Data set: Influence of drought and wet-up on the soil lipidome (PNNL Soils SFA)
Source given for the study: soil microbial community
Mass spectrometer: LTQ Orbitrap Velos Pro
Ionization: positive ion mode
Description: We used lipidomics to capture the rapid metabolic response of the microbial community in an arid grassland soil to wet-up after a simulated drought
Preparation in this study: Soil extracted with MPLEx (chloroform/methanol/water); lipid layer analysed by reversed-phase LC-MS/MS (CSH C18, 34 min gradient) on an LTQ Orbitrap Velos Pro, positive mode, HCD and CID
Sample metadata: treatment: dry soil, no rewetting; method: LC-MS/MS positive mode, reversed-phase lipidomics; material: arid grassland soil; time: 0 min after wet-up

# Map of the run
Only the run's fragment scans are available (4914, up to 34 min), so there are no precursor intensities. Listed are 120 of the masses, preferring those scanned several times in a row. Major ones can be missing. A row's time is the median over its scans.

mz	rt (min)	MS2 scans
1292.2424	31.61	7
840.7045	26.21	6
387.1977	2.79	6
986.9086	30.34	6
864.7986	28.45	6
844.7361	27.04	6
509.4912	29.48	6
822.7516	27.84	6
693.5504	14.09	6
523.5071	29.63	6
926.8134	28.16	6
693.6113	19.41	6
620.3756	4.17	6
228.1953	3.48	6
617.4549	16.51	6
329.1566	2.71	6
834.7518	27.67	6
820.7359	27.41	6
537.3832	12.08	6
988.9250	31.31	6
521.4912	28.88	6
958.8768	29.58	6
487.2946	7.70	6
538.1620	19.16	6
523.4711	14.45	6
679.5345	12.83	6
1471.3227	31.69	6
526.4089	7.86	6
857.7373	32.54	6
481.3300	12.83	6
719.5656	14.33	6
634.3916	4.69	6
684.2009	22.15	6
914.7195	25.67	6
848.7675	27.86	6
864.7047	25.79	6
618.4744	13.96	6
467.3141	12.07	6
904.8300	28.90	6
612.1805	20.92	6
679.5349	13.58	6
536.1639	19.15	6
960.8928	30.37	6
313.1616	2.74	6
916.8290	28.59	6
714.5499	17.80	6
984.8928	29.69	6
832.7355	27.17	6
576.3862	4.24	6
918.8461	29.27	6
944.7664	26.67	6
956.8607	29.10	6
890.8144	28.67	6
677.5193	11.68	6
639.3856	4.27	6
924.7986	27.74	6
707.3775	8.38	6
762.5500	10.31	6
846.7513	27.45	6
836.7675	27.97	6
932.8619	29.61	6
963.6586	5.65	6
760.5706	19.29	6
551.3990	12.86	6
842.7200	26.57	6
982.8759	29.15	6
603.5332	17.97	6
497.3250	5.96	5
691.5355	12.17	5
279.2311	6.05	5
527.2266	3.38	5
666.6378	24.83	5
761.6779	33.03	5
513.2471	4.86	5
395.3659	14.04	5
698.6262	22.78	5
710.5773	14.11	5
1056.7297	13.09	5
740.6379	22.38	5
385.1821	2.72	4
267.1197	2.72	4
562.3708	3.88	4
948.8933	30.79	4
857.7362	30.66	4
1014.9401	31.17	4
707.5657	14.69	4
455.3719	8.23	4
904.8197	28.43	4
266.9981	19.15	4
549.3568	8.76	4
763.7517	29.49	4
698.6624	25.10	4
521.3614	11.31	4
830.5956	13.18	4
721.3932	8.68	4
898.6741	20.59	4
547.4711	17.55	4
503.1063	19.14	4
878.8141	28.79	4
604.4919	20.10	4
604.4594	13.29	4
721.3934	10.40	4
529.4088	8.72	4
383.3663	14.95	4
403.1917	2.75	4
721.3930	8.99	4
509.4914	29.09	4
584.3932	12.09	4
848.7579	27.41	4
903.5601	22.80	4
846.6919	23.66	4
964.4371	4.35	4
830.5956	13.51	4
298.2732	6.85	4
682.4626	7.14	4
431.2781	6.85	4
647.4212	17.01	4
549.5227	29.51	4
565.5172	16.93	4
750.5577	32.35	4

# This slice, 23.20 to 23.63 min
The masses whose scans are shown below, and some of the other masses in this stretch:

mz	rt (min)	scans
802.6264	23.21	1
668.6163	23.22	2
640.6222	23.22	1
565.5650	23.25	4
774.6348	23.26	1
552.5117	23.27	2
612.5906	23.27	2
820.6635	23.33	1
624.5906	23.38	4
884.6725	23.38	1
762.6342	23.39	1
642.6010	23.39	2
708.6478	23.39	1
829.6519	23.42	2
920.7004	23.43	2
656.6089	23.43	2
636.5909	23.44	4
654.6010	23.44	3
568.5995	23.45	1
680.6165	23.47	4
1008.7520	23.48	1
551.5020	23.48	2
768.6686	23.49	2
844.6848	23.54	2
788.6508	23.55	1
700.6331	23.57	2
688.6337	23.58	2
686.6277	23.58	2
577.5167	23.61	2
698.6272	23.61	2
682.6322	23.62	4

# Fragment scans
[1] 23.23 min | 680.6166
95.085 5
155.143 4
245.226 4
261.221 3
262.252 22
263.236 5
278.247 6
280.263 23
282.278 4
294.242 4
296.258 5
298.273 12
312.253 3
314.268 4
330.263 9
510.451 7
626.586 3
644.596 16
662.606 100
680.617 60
Composition C42H82NO5+; not identified further.
Fragment ions:
95.085 C7H11+
155.143 C10H19O+
262.252 C18H32N+
263.236 C18H31O+
278.247 C18H32NO+
280.263 C18H34NO+
294.242 C18H32NO2+
296.258 C18H34NO2+
298.273 C18H36NO2+
314.268 C18H36NO3+
330.263 C18H36NO4+
510.451 C31H60NO4+
644.596 C42H78NO3+ (loss of 2 H2O)
662.606 C42H80NO4+ (loss of H2O)
680.617 C42H82NO5+ precursor

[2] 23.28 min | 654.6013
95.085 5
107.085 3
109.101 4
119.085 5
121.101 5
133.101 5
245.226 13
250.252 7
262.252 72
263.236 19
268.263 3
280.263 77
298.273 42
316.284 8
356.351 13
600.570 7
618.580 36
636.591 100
C40H80NO5+; most likely C40H79NO5 as [M+H]+. No structure assigned. Likely class: Sphingolipids.
Fragment ions:
95.085 C7H11+
119.085 C9H11+
121.101 C9H13+
133.101 C10H13+
245.226 C18H29+
250.252 C17H32N+
262.252 C18H32N+
263.236 C18H31O+
280.263 C18H34NO+
298.273 C18H36NO2+
316.284 C18H38NO3+
356.351 C22H46NO2+
600.570 C40H74NO2+ (loss of 3 H2O)
618.580 C40H76NO3+ (loss of 2 H2O)
636.591 C40H78NO4+ (loss of H2O)

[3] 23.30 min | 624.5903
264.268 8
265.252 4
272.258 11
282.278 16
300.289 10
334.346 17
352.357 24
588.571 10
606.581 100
Composition C39H78NO4+; not identified further.
Fragment ions:
264.268 C18H34N+
265.252 C18H33O+
272.258 C16H34NO2+
282.278 C18H36NO+
300.289 C18H38NO2+
334.346 C23H44N+
352.357 C23H46NO+
588.571 C39H74NO2+ (loss of 2 H2O)
606.581 C39H76NO3+ (loss of H2O)

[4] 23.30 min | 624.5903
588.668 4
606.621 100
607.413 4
Best ion formula, uncertain: C39H78NO4+. Some main peaks are unassigned, so the spectrum may be mixed.

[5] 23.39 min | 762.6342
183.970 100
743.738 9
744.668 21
Best ion formula, uncertain: C43H89NO7P+. This scan alone may not settle the call. Some main peaks are unassigned, so the spectrum may be mixed.

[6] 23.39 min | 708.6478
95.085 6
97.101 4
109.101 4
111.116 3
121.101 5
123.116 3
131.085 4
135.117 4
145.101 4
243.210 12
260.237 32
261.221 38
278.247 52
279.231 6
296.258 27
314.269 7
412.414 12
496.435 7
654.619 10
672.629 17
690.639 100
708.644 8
Likely the lipid Cer 44:2;O4 (C44H85NO5, [M+H]+).
Fragment ions:
95.085 C7H11+
109.101 C8H13+
121.101 C9H13+
135.117 C10H15+
243.210 C18H27+
260.237 C18H30N+
261.221 C18H29O+
278.247 C18H32NO+
279.231 C18H31O2+
296.258 C18H34NO2+
314.269 C18H36NO3+
412.414 C26H54NO2+
496.435 C30H58NO4+
654.619 C44H80NO2+ (loss of 3 H2O)
672.629 C44H82NO3+ (loss of 2 H2O)
690.639 C44H84NO4+ (loss of H2O)
708.644 C44H86NO5+ precursor

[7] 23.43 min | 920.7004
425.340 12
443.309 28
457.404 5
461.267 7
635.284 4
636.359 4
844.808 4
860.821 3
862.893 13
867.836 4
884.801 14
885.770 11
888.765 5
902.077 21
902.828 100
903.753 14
Best ion formula, uncertain: C50H98NO13+. This scan alone may not settle the call. Some main peaks are unassigned, so the spectrum may be mixed.

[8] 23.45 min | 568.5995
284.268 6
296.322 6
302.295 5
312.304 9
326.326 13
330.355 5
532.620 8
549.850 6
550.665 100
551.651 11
Likely inorganic or metal-containing ion. This scan alone may not settle the call.

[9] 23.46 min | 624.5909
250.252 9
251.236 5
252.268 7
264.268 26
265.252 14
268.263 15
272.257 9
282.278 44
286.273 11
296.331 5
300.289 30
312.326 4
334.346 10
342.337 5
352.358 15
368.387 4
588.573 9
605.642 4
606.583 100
Composition C39H78NO4+; not identified further.
Fragment ions:
250.252 C17H32N+
251.236 C17H31O+
252.268 C17H34N+
264.268 C18H34N+
265.252 C18H33O+
268.263 C17H34NO+
272.257 C16H34NO2+
282.278 C18H36NO+
286.273 C17H36NO2+
296.331 C20H42N+
300.289 C18H38NO2+
334.346 C23H44N+
342.337 C21H44NO2+
352.358 C23H46NO+
368.387 C24H50NO+
588.573 C39H74NO2+ (loss of 2 H2O)
606.583 C39H76NO3+ (loss of H2O)

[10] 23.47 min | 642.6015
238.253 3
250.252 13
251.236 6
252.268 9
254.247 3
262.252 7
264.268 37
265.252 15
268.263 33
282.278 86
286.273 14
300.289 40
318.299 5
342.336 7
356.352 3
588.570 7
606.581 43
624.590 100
[M+H]+ of Cer 39:0;O4, C39H79NO5.
Fragment ions:
250.252 C17H32N+
251.236 C17H31O+
252.268 C17H34N+
262.252 C18H32N+
264.268 C18H34N+
265.252 C18H33O+
268.263 C17H34NO+
282.278 C18H36NO+
286.273 C17H36NO2+
300.289 C18H38NO2+
318.299 C18H40NO3+
342.336 C21H44NO2+
588.570 C39H74NO2+ (loss of 3 H2O)
606.581 C39H76NO3+ (loss of 2 H2O)
624.590 C39H78NO4+ (loss of H2O)

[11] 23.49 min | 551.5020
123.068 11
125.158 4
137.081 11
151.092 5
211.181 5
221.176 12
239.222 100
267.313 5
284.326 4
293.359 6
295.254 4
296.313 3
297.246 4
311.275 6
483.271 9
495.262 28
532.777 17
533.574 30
Composition C35H67O4+; not identified further. This scan alone may not settle the call.

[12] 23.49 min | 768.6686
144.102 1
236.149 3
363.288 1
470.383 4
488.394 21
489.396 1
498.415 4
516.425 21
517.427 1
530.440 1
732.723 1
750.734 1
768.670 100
Fragments are those of a DGTS or DGTA betaine lipid. Mass fits DGTS 36:0, C46H89NO7, as [M+H]+. Sum composition; the individual chains are not resolved.
Fragment ions:
236.149 C10H22NO5+
470.383 C27H52NO5+
488.394 C27H54NO6+
498.415 C29H56NO5+
516.425 C29H58NO6+
530.440 C30H60NO6+
768.670 C46H90NO7+ precursor

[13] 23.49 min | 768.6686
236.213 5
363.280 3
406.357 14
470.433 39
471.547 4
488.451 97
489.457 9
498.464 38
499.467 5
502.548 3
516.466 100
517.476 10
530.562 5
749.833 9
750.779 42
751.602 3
Composition C46H90NO7+; not identified further. This scan alone may not settle the call.

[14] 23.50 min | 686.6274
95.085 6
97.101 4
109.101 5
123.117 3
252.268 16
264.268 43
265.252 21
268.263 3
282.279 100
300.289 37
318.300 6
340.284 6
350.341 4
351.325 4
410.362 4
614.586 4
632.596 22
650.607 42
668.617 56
A weak lead: Cer 41:0;O5, C41H83NO6, [M+H]+.
Fragment ions:
95.085 C7H11+
109.101 C8H13+
252.268 C17H34N+
264.268 C18H34N+
265.252 C18H33O+
282.279 C18H36NO+
300.289 C18H38NO2+
318.300 C18H40NO3+
340.284 C20H38NO3+
350.341 C23H44NO+
632.596 C41H78NO3+ (loss of 3 H2O)
650.607 C41H80NO4+ (loss of 2 H2O)
668.617 C41H82NO5+ (loss of H2O)

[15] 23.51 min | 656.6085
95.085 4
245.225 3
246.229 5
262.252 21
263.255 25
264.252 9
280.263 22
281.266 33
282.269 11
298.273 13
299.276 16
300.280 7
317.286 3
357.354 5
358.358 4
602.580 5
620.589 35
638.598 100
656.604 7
Best ion formula, uncertain: C40H80NO5+. The selected precursor is its M+2 isotope peak.

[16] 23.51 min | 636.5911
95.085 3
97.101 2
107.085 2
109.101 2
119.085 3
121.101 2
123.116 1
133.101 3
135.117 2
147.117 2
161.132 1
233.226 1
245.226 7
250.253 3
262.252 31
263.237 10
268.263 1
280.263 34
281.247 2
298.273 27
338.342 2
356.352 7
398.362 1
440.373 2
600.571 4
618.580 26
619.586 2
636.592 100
This mass peaks at the same time as that of scan 2, and the two masses fit one molecule, C40H79NO5, as [M+H]+ there and [M+H-H2O]+ here. So this ion is probably C40H78NO4+.
Fragment ions:
95.085 C7H11+
97.101 C7H13+
107.085 C8H11+
109.101 C8H13+
119.085 C9H11+
121.101 C9H13+
123.116 C9H15+
133.101 C10H13+
135.117 C10H15+
147.117 C11H15+
161.132 C12H17+
233.226 C17H29+
245.226 C18H29+
250.253 C17H32N+
262.252 C18H32N+
263.237 C18H31O+
280.263 C18H34NO+
281.247 C18H33O2+
298.273 C18H36NO2+
338.342 C22H44NO+
356.352 C22H46NO2+
398.362 C24H48NO3+
440.373 C26H50NO4+
600.571 C40H74NO2+ (loss of 2 H2O)
618.580 C40H76NO3+ (loss of H2O)
636.592 C40H78NO4+ precursor

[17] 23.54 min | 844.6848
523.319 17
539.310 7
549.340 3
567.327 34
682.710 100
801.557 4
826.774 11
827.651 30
Composition C48H94NO10+; not identified further. This scan alone may not settle the call.

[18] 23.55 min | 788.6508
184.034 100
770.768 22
Best ion formula, uncertain: C45H91NO7P+. This scan alone may not settle the call. Some main peaks are unassigned, so the spectrum may be mixed.

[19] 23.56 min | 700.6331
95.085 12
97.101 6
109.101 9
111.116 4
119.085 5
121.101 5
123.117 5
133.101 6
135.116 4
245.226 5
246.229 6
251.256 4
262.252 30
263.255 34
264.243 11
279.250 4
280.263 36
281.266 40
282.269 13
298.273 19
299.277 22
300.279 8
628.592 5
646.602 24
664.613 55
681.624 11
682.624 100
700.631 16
Best ion formula, uncertain: C42H84NO6+. The selected precursor is its M+2 isotope peak.

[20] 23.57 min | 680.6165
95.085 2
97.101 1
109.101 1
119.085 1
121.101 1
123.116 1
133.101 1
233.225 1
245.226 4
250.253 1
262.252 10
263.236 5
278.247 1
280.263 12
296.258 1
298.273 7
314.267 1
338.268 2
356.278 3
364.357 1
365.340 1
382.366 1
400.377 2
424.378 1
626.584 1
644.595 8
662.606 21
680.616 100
Composition C42H82NO5+; not identified further. Likely class: Sphingolipids.
Fragment ions:
95.085 C7H11+
97.101 C7H13+
109.101 C8H13+
119.085 C9H11+
121.101 C9H13+
123.116 C9H15+
133.101 C10H13+
245.226 C18H29+
250.253 C17H32N+
262.252 C18H32N+
263.236 C18H31O+
278.247 C18H32NO+
280.263 C18H34NO+
296.258 C18H34NO2+
298.273 C18H36NO2+
338.268 C20H36NO3+
356.278 C20H38NO4+
364.357 C24H46NO+
365.340 C24H45O2+
382.366 C24H48NO2+
400.377 C24H50NO3+
424.378 C26H50NO3+
626.584 C42H76NO2+ (loss of 3 H2O)
644.595 C42H78NO3+ (loss of 2 H2O)
662.606 C42H80NO4+ (loss of H2O)
680.616 C42H82NO5+ precursor

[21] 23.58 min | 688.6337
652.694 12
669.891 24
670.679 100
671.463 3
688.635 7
Composition C41H84NO6+; not identified further. The selected precursor is its M+2 isotope peak.

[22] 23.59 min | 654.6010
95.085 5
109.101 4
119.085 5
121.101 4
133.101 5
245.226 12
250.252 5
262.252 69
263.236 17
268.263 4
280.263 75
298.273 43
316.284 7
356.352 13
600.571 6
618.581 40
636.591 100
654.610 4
C40H80NO5+; most likely C40H79NO5 as [M+H]+. No structure assigned. Likely class: Sphingolipids.
Fragment ions:
95.085 C7H11+
119.085 C9H11+
133.101 C10H13+
245.226 C18H29+
250.252 C17H32N+
262.252 C18H32N+
263.236 C18H31O+
280.263 C18H34NO+
298.273 C18H36NO2+
316.284 C18H38NO3+
356.352 C22H46NO2+
600.571 C40H74NO2+ (loss of 3 H2O)
618.581 C40H76NO3+ (loss of 2 H2O)
636.591 C40H78NO4+ (loss of H2O)

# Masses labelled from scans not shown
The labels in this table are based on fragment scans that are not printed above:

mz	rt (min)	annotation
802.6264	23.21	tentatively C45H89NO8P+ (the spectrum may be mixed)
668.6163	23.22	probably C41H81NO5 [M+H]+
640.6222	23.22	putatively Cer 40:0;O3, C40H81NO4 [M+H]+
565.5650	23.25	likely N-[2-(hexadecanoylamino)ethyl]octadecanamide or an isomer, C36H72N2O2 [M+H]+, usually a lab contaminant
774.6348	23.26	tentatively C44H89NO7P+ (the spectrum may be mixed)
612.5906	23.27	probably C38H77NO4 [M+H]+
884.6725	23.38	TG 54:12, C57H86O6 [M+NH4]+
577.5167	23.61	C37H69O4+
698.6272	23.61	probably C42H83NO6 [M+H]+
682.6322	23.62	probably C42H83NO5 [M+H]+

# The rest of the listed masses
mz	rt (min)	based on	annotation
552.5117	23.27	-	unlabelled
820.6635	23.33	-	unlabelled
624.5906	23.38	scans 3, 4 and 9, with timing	probably [M+H-H2O]+ of the molecule that gives 642.6010 (Cer 39:0;O4)
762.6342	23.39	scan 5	tentatively C43H89NO7P+ (the spectrum may be mixed)
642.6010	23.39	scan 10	Cer 39:0;O4, C39H79NO5 [M+H]+
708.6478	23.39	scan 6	likely Cer 44:2;O4, C44H85NO5 [M+H]+
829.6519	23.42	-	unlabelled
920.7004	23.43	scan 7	tentatively C50H98NO13+ (the spectrum may be mixed)
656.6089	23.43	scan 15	perhaps an isotope peak of C40H80NO5+
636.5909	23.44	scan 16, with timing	probably [M+H-H2O]+ of the molecule that gives 654.6010 (C40H79NO5)
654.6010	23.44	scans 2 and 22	probably C40H79NO5 [M+H]+
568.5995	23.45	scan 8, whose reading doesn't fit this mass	unlabelled
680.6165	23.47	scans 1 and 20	C42H82NO5+
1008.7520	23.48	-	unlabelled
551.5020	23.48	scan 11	probably C35H67O4+
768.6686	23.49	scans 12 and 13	DGTS 36:0, C46H89NO7 [M+H]+
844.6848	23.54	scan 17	probably C48H94NO10+
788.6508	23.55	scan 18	tentatively C45H91NO7P+ (the spectrum may be mixed)
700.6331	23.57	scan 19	perhaps an isotope peak of C42H84NO6+
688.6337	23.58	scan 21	perhaps an isotope peak of C41H84NO6+
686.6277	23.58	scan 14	tentatively Cer 41:0;O5, C41H83NO6 [M+H]+

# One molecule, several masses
- At 23.39 min, 2 masses probably come from one molecule, Cer 39:0;O4 (C39H79NO5): 642.6010 [M+H]+ and 624.5906 [M+H-H2O]+.
- At 23.44 min, 2 masses probably come from one molecule, C40H79NO5: 654.6010 [M+H]+ and 636.5909 [M+H-H2O]+.